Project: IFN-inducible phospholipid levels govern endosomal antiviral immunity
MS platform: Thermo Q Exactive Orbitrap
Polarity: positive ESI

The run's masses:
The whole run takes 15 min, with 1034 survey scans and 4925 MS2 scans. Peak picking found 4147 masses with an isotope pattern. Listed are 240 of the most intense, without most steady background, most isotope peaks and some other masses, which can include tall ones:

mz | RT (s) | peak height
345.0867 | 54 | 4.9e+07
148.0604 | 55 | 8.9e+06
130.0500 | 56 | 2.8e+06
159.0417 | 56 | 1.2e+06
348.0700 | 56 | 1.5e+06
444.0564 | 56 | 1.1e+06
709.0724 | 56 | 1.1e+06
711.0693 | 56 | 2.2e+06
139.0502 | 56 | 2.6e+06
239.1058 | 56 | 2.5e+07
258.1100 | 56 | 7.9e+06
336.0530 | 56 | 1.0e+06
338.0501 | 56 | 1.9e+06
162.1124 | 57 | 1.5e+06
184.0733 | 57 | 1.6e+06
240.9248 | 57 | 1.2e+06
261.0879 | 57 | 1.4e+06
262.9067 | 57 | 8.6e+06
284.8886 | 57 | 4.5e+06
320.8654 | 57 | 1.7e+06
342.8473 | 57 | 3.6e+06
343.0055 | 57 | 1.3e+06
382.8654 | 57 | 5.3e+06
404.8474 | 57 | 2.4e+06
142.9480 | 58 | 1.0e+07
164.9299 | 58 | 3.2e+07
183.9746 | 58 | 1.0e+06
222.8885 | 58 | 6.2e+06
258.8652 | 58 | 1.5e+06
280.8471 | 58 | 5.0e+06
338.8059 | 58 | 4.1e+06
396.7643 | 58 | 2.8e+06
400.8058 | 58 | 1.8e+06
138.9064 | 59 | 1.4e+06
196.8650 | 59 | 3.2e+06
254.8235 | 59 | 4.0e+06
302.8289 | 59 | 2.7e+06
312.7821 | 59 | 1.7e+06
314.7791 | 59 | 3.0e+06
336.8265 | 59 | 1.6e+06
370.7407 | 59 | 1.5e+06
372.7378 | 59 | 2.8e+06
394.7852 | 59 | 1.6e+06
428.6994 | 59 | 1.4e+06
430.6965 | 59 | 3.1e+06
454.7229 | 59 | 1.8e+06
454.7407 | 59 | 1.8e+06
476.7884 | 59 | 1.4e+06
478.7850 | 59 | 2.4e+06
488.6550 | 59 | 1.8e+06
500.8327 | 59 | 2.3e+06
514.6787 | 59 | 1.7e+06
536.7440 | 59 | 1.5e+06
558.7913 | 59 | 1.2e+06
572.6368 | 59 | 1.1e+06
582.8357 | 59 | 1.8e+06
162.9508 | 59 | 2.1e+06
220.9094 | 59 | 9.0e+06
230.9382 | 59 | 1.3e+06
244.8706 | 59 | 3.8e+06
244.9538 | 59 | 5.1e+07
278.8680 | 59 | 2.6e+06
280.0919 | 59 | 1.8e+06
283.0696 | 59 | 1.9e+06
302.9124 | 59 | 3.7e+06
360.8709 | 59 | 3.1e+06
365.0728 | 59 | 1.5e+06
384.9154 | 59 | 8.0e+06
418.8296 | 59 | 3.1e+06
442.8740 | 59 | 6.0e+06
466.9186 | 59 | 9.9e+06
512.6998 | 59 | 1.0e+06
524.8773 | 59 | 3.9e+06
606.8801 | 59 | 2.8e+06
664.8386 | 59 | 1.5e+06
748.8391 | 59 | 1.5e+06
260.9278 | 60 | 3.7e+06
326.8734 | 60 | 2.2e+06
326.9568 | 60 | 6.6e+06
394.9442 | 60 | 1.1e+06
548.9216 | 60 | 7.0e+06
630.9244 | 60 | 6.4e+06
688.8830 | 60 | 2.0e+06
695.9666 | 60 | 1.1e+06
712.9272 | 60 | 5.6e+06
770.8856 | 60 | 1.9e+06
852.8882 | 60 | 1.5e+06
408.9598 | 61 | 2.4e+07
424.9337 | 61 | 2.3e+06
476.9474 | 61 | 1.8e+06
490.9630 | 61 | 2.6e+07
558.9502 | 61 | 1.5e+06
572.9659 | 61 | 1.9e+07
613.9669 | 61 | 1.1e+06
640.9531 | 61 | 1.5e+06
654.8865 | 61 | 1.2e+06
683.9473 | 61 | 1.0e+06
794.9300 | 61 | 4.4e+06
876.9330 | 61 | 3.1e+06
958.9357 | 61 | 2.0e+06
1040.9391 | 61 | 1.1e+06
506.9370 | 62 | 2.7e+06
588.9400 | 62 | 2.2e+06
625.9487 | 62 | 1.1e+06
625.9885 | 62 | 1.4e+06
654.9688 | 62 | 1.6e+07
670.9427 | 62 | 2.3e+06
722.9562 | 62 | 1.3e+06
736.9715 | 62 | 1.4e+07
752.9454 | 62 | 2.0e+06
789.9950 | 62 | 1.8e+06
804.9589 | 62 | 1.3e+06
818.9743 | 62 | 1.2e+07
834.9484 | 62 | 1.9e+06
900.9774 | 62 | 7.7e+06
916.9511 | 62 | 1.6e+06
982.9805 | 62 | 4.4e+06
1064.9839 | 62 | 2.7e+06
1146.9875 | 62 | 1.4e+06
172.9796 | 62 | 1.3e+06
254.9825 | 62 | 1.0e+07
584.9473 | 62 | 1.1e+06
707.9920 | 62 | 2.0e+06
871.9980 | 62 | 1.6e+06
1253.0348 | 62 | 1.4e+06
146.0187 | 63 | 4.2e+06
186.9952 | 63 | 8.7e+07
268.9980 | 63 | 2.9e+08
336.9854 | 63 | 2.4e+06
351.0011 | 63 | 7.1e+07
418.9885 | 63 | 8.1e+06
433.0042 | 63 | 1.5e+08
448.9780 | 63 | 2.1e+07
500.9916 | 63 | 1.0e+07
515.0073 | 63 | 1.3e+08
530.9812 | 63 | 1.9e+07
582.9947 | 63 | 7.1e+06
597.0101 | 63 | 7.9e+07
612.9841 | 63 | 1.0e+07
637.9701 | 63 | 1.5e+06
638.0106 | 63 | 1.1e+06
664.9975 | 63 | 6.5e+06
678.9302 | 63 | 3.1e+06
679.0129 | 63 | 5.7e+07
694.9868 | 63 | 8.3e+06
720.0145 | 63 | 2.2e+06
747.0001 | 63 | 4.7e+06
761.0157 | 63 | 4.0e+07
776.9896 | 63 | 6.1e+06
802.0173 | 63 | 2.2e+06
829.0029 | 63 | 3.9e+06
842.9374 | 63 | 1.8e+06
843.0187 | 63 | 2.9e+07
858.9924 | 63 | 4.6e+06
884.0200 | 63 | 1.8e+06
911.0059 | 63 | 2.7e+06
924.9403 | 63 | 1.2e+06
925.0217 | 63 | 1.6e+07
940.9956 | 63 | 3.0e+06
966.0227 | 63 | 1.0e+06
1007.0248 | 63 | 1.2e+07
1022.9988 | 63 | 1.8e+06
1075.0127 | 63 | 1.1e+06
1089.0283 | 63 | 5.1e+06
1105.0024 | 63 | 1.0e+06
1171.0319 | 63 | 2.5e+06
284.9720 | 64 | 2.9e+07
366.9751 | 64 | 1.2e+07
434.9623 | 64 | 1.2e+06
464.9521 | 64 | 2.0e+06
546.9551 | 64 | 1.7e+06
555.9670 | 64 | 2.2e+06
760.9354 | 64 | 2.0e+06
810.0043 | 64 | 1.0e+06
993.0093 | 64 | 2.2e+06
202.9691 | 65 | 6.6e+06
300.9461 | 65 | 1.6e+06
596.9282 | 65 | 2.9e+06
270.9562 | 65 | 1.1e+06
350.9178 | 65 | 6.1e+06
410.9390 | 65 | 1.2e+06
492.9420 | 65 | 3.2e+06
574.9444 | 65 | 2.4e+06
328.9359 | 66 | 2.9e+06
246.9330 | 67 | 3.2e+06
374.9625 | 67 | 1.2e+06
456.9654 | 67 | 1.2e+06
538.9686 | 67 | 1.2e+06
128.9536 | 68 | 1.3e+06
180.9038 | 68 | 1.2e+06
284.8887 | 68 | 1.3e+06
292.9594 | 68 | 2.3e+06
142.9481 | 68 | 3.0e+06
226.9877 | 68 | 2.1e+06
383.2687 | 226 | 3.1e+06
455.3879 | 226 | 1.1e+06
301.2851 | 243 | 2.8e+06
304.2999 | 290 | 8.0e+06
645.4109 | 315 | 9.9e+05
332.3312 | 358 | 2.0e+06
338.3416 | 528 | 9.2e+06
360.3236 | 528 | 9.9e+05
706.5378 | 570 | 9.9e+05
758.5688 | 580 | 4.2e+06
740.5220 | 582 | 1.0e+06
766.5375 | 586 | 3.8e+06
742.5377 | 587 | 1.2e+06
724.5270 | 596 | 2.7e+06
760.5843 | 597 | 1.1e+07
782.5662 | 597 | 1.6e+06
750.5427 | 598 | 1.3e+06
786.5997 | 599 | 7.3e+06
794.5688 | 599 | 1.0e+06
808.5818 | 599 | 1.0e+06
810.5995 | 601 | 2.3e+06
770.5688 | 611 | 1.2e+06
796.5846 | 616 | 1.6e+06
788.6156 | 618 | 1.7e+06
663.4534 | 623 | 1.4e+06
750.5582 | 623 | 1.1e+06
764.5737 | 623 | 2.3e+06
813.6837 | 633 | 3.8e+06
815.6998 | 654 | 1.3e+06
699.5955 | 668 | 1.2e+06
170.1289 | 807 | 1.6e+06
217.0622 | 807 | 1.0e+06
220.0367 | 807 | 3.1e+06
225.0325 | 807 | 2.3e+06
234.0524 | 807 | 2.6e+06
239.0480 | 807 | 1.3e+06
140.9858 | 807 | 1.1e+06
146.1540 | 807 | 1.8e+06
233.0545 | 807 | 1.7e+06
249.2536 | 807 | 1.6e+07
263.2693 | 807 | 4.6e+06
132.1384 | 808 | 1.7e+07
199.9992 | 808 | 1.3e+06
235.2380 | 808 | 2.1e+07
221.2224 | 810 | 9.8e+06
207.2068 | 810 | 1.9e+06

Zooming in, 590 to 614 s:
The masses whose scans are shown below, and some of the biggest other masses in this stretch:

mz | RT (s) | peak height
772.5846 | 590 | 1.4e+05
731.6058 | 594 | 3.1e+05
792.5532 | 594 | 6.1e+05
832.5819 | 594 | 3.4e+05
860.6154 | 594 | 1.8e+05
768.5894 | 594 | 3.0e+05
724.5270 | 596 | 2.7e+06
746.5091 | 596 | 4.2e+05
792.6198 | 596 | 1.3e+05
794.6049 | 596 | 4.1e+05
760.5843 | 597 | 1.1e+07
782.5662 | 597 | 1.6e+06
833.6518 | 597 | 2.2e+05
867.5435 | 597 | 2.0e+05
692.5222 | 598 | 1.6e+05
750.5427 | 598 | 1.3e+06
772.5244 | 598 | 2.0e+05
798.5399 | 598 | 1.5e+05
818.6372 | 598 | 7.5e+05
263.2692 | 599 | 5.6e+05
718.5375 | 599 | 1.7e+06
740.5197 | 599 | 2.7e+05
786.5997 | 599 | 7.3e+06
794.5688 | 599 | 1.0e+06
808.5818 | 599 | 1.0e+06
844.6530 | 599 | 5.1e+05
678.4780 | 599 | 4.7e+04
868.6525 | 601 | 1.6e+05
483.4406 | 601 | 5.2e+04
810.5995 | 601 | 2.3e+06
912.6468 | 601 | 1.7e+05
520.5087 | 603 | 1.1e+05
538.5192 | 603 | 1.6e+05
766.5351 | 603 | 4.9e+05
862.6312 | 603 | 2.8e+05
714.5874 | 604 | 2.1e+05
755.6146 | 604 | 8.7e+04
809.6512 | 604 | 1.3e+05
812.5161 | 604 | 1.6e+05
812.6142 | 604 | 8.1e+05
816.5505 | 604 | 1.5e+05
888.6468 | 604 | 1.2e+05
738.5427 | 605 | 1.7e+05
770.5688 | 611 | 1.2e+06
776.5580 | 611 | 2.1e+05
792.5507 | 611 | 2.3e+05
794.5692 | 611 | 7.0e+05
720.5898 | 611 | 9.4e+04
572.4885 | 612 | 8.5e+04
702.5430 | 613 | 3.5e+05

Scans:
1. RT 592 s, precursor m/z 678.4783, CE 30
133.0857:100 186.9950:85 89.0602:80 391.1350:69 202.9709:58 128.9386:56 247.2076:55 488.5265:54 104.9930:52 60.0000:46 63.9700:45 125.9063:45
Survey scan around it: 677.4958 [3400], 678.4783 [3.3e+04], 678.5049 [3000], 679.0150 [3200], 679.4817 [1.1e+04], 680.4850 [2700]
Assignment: Best ion formula, uncertain: C35H68NO11+.

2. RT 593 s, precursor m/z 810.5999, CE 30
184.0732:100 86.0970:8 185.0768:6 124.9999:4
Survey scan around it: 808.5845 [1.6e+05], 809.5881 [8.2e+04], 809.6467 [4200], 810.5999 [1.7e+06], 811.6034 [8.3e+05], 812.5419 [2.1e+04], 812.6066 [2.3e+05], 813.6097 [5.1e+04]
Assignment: phosphatidylcholine; PC 38:4; C46H84NO8P; [M+H]+.
Peak assignments:
184.0732: C5H15NO4P+
86.0970: C5H12N+

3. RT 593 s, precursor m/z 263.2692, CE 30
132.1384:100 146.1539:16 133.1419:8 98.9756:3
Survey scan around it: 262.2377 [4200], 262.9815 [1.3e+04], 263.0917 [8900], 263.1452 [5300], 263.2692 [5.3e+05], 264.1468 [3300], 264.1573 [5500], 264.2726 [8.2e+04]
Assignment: Ion C14H35N2O2+, likely [2M+H]+ of C7H17NO; structure open. Another ion of the same compound would help confirm this.
Peak assignments:
146.1539: C8H20NO+
132.1384: C7H18NO+

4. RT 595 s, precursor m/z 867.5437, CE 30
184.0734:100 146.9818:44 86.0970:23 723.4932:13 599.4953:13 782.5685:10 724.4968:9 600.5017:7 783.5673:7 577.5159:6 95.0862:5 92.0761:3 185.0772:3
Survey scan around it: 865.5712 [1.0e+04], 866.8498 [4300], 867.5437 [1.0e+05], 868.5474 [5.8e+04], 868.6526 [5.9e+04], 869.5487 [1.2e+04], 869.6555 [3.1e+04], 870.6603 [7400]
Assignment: Fragments with one fitting formula: 95.0862 C7H11+, 86.0970 C5H12N+.

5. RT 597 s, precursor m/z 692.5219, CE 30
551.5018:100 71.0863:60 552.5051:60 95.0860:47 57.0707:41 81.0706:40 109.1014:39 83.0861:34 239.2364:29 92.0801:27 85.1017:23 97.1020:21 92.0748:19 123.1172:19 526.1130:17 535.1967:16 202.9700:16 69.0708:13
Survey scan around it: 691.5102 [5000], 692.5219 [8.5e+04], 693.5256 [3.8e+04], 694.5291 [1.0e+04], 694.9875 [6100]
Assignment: The ion is C37H75NO8P+.
Peak assignments:
123.1172: C9H15+
109.1014: C8H13+
97.1020: C7H13+
95.0860: C7H11+
85.1017: C6H13+
83.0861: C6H11+
81.0706: C6H9+
71.0863: C5H11+
69.0708: C5H9+
57.0707: C4H9+

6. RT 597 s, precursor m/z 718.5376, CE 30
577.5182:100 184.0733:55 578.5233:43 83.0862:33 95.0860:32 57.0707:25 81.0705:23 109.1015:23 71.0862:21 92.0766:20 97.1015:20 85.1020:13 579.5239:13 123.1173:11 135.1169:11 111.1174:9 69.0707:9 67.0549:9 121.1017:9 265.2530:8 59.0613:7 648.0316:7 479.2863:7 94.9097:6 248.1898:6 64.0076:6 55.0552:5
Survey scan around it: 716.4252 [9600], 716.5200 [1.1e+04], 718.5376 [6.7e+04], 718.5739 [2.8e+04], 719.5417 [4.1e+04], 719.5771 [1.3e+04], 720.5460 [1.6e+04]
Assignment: The ion is C39H77NO8P+.
Peak assignments:
265.2530: C18H33O+
184.0733: C5H15NO4P+
135.1169: C10H15+
123.1173: C9H15+
121.1017: C9H13+
111.1174: C8H15+
109.1015: C8H13+
97.1015: C7H13+
95.0860: C7H11+
85.1020: C6H13+
83.0862: C6H11+
81.0705: C6H9+
71.0862: C5H11+
69.0707: C5H9+
67.0549: C5H7+
57.0707: C4H9+
55.0552: C4H7+

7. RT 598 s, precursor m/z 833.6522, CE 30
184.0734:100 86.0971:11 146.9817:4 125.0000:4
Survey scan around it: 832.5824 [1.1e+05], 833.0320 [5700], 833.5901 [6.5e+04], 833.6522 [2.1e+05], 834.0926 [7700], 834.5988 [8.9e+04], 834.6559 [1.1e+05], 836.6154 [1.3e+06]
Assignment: Best ion formula, uncertain: C47H91N2NaO6P+.
Peak assignments:
146.9817: C2H5NaO4P+
86.0971: C5H12N+

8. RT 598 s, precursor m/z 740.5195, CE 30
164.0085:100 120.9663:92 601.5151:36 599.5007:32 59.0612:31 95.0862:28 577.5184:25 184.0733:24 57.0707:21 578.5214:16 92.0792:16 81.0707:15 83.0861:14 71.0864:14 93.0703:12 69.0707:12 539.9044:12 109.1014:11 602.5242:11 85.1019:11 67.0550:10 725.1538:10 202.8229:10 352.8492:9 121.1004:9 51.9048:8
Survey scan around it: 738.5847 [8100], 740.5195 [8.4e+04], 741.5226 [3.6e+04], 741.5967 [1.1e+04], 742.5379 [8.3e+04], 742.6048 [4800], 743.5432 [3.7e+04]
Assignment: Best ion formula, uncertain: C39H76NNaO8P+.
Peak assignments:
577.5184: C35H70NaO4+
164.0085: C2H8NNaO4P+
109.1014: C8H13+
95.0862: C7H11+
93.0703: C7H9+
85.1019: C6H13+
83.0861: C6H11+
81.0707: C6H9+
71.0864: C5H11+
69.0707: C5H9+
67.0550: C5H7+
57.0707: C4H9+

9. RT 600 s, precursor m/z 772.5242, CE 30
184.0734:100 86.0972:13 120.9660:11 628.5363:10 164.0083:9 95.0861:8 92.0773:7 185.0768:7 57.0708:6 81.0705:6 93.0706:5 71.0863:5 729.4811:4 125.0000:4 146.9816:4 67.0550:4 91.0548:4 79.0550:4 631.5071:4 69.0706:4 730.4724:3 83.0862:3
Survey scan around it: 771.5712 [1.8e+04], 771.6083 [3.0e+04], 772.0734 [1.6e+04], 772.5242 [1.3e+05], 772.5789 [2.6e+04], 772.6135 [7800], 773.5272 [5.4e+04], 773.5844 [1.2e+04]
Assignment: The ion is C43H76NNaO7P+. Another ion of the same compound would help confirm this.
Peak assignments:
164.0083: C2H8NNaO4P+
146.9816: C2H5NaO4P+
95.0861: C7H11+
93.0706: C7H9+
91.0548: C7H7+
86.0972: C5H12N+
81.0705: C6H9+
79.0550: C6H7+
71.0863: C5H11+
67.0550: C5H7+
57.0708: C4H9+

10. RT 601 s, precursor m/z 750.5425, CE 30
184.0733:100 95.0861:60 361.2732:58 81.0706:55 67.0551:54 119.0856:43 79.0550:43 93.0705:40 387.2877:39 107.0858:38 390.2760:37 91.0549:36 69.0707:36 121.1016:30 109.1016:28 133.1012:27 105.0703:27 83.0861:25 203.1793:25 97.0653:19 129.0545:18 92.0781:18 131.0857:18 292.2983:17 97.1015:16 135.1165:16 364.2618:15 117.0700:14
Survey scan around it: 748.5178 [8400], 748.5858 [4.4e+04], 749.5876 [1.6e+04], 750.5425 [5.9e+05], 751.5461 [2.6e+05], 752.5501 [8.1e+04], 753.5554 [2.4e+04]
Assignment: The ion is C43H77NO7P+.
Peak assignments:
364.2618: C18H39NO4P+
203.1793: C15H23+
184.0733: C5H15NO4P+
135.1165: C10H15+
133.1012: C10H13+
131.0857: C10H11+
129.0545: C6H9O3+
121.1016: C9H13+
119.0856: C9H11+
117.0700: C9H9+
109.1016: C8H13+
107.0858: C8H11+
105.0703: C8H9+
97.1015: C7H13+
97.0653: C6H9O+
95.0861: C7H11+
93.0705: C7H9+
91.0549: C7H7+
83.0861: C6H11+
81.0706: C6H9+
79.0550: C6H7+
69.0707: C5H9+
67.0551: C5H7+

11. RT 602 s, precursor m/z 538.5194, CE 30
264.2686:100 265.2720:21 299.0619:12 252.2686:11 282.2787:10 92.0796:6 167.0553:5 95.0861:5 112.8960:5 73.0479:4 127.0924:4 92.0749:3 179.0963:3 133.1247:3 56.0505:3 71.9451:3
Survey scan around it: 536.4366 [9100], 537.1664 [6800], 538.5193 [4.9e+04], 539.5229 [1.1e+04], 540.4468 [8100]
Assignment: Level 3: Cer 18:1;O2/16:0 | C34H67NO3 | [M+H]+.
Peak assignments:
252.2686: C17H34N+
95.0861: C7H11+

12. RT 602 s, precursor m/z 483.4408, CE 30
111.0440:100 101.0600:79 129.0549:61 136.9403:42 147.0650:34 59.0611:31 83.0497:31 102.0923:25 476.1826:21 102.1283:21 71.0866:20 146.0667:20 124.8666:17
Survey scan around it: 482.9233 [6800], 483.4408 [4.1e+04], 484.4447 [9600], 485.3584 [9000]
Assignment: Ion C30H59O4+, likely [M+H]+ of C30H58O4; structure open.
Peak assignments:
147.0650: C6H11O4+
129.0549: C6H9O3+
111.0440: C6H7O2+
101.0600: C5H9O2+
83.0497: C5H7O+
71.0866: C5H11+

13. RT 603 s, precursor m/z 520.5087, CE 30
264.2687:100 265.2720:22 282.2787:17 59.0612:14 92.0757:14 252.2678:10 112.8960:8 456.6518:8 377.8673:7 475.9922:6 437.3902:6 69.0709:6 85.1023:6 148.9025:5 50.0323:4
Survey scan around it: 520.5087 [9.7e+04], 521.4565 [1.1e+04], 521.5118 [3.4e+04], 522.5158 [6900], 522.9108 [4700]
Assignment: Comes out with scan 11, and the two masses fit one molecule, C34H67NO3, as [M+H]+ there and [M+H-H2O]+ here. Fragments are those of a ceramide. Mass fits Cer 18:1;O2/16:0, C34H67NO3, as [M+H-H2O]+. Double-bond positions are not determined.
Peak assignments:
264.2687: C18H34N+
85.1023: C6H13+
69.0709: C5H9+

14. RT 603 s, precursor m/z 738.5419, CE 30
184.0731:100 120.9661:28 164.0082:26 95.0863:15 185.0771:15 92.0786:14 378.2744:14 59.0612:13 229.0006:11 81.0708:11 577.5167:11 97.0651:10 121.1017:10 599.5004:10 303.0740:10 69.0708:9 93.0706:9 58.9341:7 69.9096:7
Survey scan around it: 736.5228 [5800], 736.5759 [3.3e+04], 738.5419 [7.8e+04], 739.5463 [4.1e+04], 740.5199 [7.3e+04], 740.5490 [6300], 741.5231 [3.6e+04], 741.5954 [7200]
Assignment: Lipid: PC O-34:5 (C42H76NO7P, [M+H]+).
Peak assignments:
184.0731: C5H15NO4P+
121.1017: C9H13+
97.0651: C6H9O+
95.0863: C7H11+
93.0706: C7H9+
81.0708: C6H9+
69.0708: C5H9+

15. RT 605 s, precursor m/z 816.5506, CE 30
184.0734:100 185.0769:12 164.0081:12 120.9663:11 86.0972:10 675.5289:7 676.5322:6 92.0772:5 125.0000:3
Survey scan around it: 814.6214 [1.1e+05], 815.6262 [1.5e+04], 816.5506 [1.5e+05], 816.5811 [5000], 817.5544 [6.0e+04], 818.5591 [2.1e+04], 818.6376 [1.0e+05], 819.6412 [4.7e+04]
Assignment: The ion is C45H80NNaO8P+. Another ion of the same compound would help confirm this.
Peak assignments:
164.0081: C2H8NNaO4P+
86.0972: C5H12N+

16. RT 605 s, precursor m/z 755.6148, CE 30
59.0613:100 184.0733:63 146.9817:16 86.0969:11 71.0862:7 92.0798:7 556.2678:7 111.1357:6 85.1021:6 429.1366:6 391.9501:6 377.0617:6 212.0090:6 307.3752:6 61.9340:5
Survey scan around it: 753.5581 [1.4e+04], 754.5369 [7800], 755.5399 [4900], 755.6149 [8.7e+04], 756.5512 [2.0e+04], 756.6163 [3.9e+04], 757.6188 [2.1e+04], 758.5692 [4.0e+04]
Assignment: Fragments with one fitting formula: 86.0969 C5H12N+, 71.0862 C5H11+.

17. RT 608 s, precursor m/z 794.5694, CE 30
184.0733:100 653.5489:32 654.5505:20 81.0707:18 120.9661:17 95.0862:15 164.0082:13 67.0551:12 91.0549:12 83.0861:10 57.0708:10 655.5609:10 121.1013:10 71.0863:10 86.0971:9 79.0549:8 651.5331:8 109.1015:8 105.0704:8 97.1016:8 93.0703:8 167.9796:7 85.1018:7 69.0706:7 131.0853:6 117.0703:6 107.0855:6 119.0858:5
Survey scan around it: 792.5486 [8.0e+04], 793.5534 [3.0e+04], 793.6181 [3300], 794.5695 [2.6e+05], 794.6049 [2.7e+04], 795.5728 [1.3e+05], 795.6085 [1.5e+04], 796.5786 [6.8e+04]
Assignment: The ion is C45H81NO8P+.
Peak assignments:
651.5331: C36H76O7P+
184.0733: C5H15NO4P+
131.0853: C10H11+
121.1013: C9H13+
119.0858: C9H11+
117.0703: C9H9+
109.1015: C8H13+
107.0855: C8H11+
105.0704: C8H9+
97.1016: C7H13+
95.0862: C7H11+
93.0703: C7H9+
91.0549: C7H7+
86.0971: C5H12N+
85.1018: C6H13+
83.0861: C6H11+
81.0707: C6H9+
79.0549: C6H7+
71.0863: C5H11+
69.0706: C5H9+
67.0551: C5H7+
57.0708: C4H9+

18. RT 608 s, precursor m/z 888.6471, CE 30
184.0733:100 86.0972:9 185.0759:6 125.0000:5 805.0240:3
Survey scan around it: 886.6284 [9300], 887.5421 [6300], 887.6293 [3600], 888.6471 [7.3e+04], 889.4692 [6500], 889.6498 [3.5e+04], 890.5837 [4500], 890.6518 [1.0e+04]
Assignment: [M+H]+ of PC 44:7, C52H90NO8P (rule-based lipid annotation).
Peak assignments:
184.0733: C5H15NO4P+
125.0000: C2H6O4P+
86.0972: C5H12N+

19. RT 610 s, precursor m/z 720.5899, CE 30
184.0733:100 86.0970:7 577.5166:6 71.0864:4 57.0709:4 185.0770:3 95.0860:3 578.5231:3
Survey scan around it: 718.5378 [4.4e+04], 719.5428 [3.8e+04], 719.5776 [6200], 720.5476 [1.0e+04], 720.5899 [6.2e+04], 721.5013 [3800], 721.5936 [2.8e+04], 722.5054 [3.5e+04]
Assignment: Lipid: PC O-32:0 (C40H82NO7P, [M+H]+).
Peak assignments:
184.0733: C5H15NO4P+
86.0970: C5H12N+
71.0864: C5H11+

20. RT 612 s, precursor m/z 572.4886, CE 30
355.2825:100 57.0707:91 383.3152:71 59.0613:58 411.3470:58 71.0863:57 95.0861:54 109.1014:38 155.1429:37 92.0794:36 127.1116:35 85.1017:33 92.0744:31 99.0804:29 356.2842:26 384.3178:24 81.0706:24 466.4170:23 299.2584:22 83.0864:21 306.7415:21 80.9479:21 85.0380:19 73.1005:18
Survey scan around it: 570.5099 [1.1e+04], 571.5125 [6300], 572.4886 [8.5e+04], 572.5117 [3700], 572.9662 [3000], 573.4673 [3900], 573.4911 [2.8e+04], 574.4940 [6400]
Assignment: Lipid: TG 30:0 (C33H62O6, [M+NH4]+).
Peak assignments:
299.2584: C18H35O3+
155.1429: C10H19O+
127.1116: C8H15O+
109.1014: C8H13+
99.0804: C6H11O+
95.0861: C7H11+
85.1017: C6H13+
83.0864: C6H11+
81.0706: C6H9+
73.1005: C5H13+
71.0863: C5H11+
57.0707: C4H9+

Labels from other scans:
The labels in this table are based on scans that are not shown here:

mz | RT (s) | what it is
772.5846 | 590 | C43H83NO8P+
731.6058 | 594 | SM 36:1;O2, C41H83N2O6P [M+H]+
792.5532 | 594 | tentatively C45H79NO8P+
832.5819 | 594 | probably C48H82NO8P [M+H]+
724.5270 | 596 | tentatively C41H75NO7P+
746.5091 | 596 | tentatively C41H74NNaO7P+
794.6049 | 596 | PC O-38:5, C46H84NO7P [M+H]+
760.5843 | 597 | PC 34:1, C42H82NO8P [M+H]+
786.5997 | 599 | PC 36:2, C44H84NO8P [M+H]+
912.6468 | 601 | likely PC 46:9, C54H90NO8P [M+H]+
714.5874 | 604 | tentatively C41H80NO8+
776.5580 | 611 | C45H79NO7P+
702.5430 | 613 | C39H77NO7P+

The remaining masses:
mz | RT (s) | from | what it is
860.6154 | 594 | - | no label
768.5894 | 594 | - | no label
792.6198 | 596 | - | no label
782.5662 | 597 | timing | probably [M+Na]+ of the molecule that gives 760.5843 (PC 34:1)
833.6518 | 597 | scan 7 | tentatively C47H91N2NaO6P+
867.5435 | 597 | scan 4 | no label
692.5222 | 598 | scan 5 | C37H75NO8P+
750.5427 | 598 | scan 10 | C43H77NO7P+
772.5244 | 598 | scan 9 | probably C43H76NNaO7P+
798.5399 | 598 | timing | probably [M+K]+ of the molecule that gives 760.5843 (PC 34:1)
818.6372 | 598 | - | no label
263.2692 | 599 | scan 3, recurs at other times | probably C7H17NO [2M+H]+ (perhaps background, or a peak's tail)
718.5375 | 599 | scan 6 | C39H77NO8P+
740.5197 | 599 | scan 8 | tentatively C39H76NNaO8P+
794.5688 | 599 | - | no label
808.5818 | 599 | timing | probably [M+Na]+ of the molecule that gives 786.5997 (PC 36:2)
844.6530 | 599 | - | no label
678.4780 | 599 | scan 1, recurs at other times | tentatively C35H68NO11+ (perhaps background, or a peak's tail)
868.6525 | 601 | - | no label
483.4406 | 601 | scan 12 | probably C30H58O4 [M+H]+
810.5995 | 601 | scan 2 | PC 38:4, C46H84NO8P [M+H]+
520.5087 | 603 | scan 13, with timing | probably [M+H-H2O]+ of the molecule that gives 538.5192 (Cer 18:1;O2/16:0)
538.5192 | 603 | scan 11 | Cer 18:1;O2/16:0, C34H67NO3 [M+H]+
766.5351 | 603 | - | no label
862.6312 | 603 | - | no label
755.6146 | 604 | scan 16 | no label
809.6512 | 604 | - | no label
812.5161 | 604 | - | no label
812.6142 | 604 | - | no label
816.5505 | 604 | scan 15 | probably C45H80NNaO8P+
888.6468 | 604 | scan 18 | PC 44:7, C52H90NO8P [M+H]+
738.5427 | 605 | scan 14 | PC O-34:5, C42H76NO7P [M+H]+
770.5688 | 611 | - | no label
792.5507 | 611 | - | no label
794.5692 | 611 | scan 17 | C45H81NO8P+
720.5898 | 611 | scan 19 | PC O-32:0, C40H82NO7P [M+H]+
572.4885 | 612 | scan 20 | TG 30:0, C33H62O6 [M+NH4]+

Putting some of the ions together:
- At 597 s, 3 masses probably come from one molecule, PC 34:1 (C42H82NO8P): 760.5843 [M+H]+, 782.5662 [M+Na]+ and 798.5399 [M+K]+.
- At 599 s, 2 masses probably come from one molecule, PC 36:2 (C44H84NO8P): 786.5997 [M+H]+ and 808.5818 [M+Na]+.
- At 603 s, 2 masses probably come from one molecule, Cer 18:1;O2/16:0 (C34H67NO3): 538.5192 [M+H]+ and 520.5087 [M+H-H2O]+.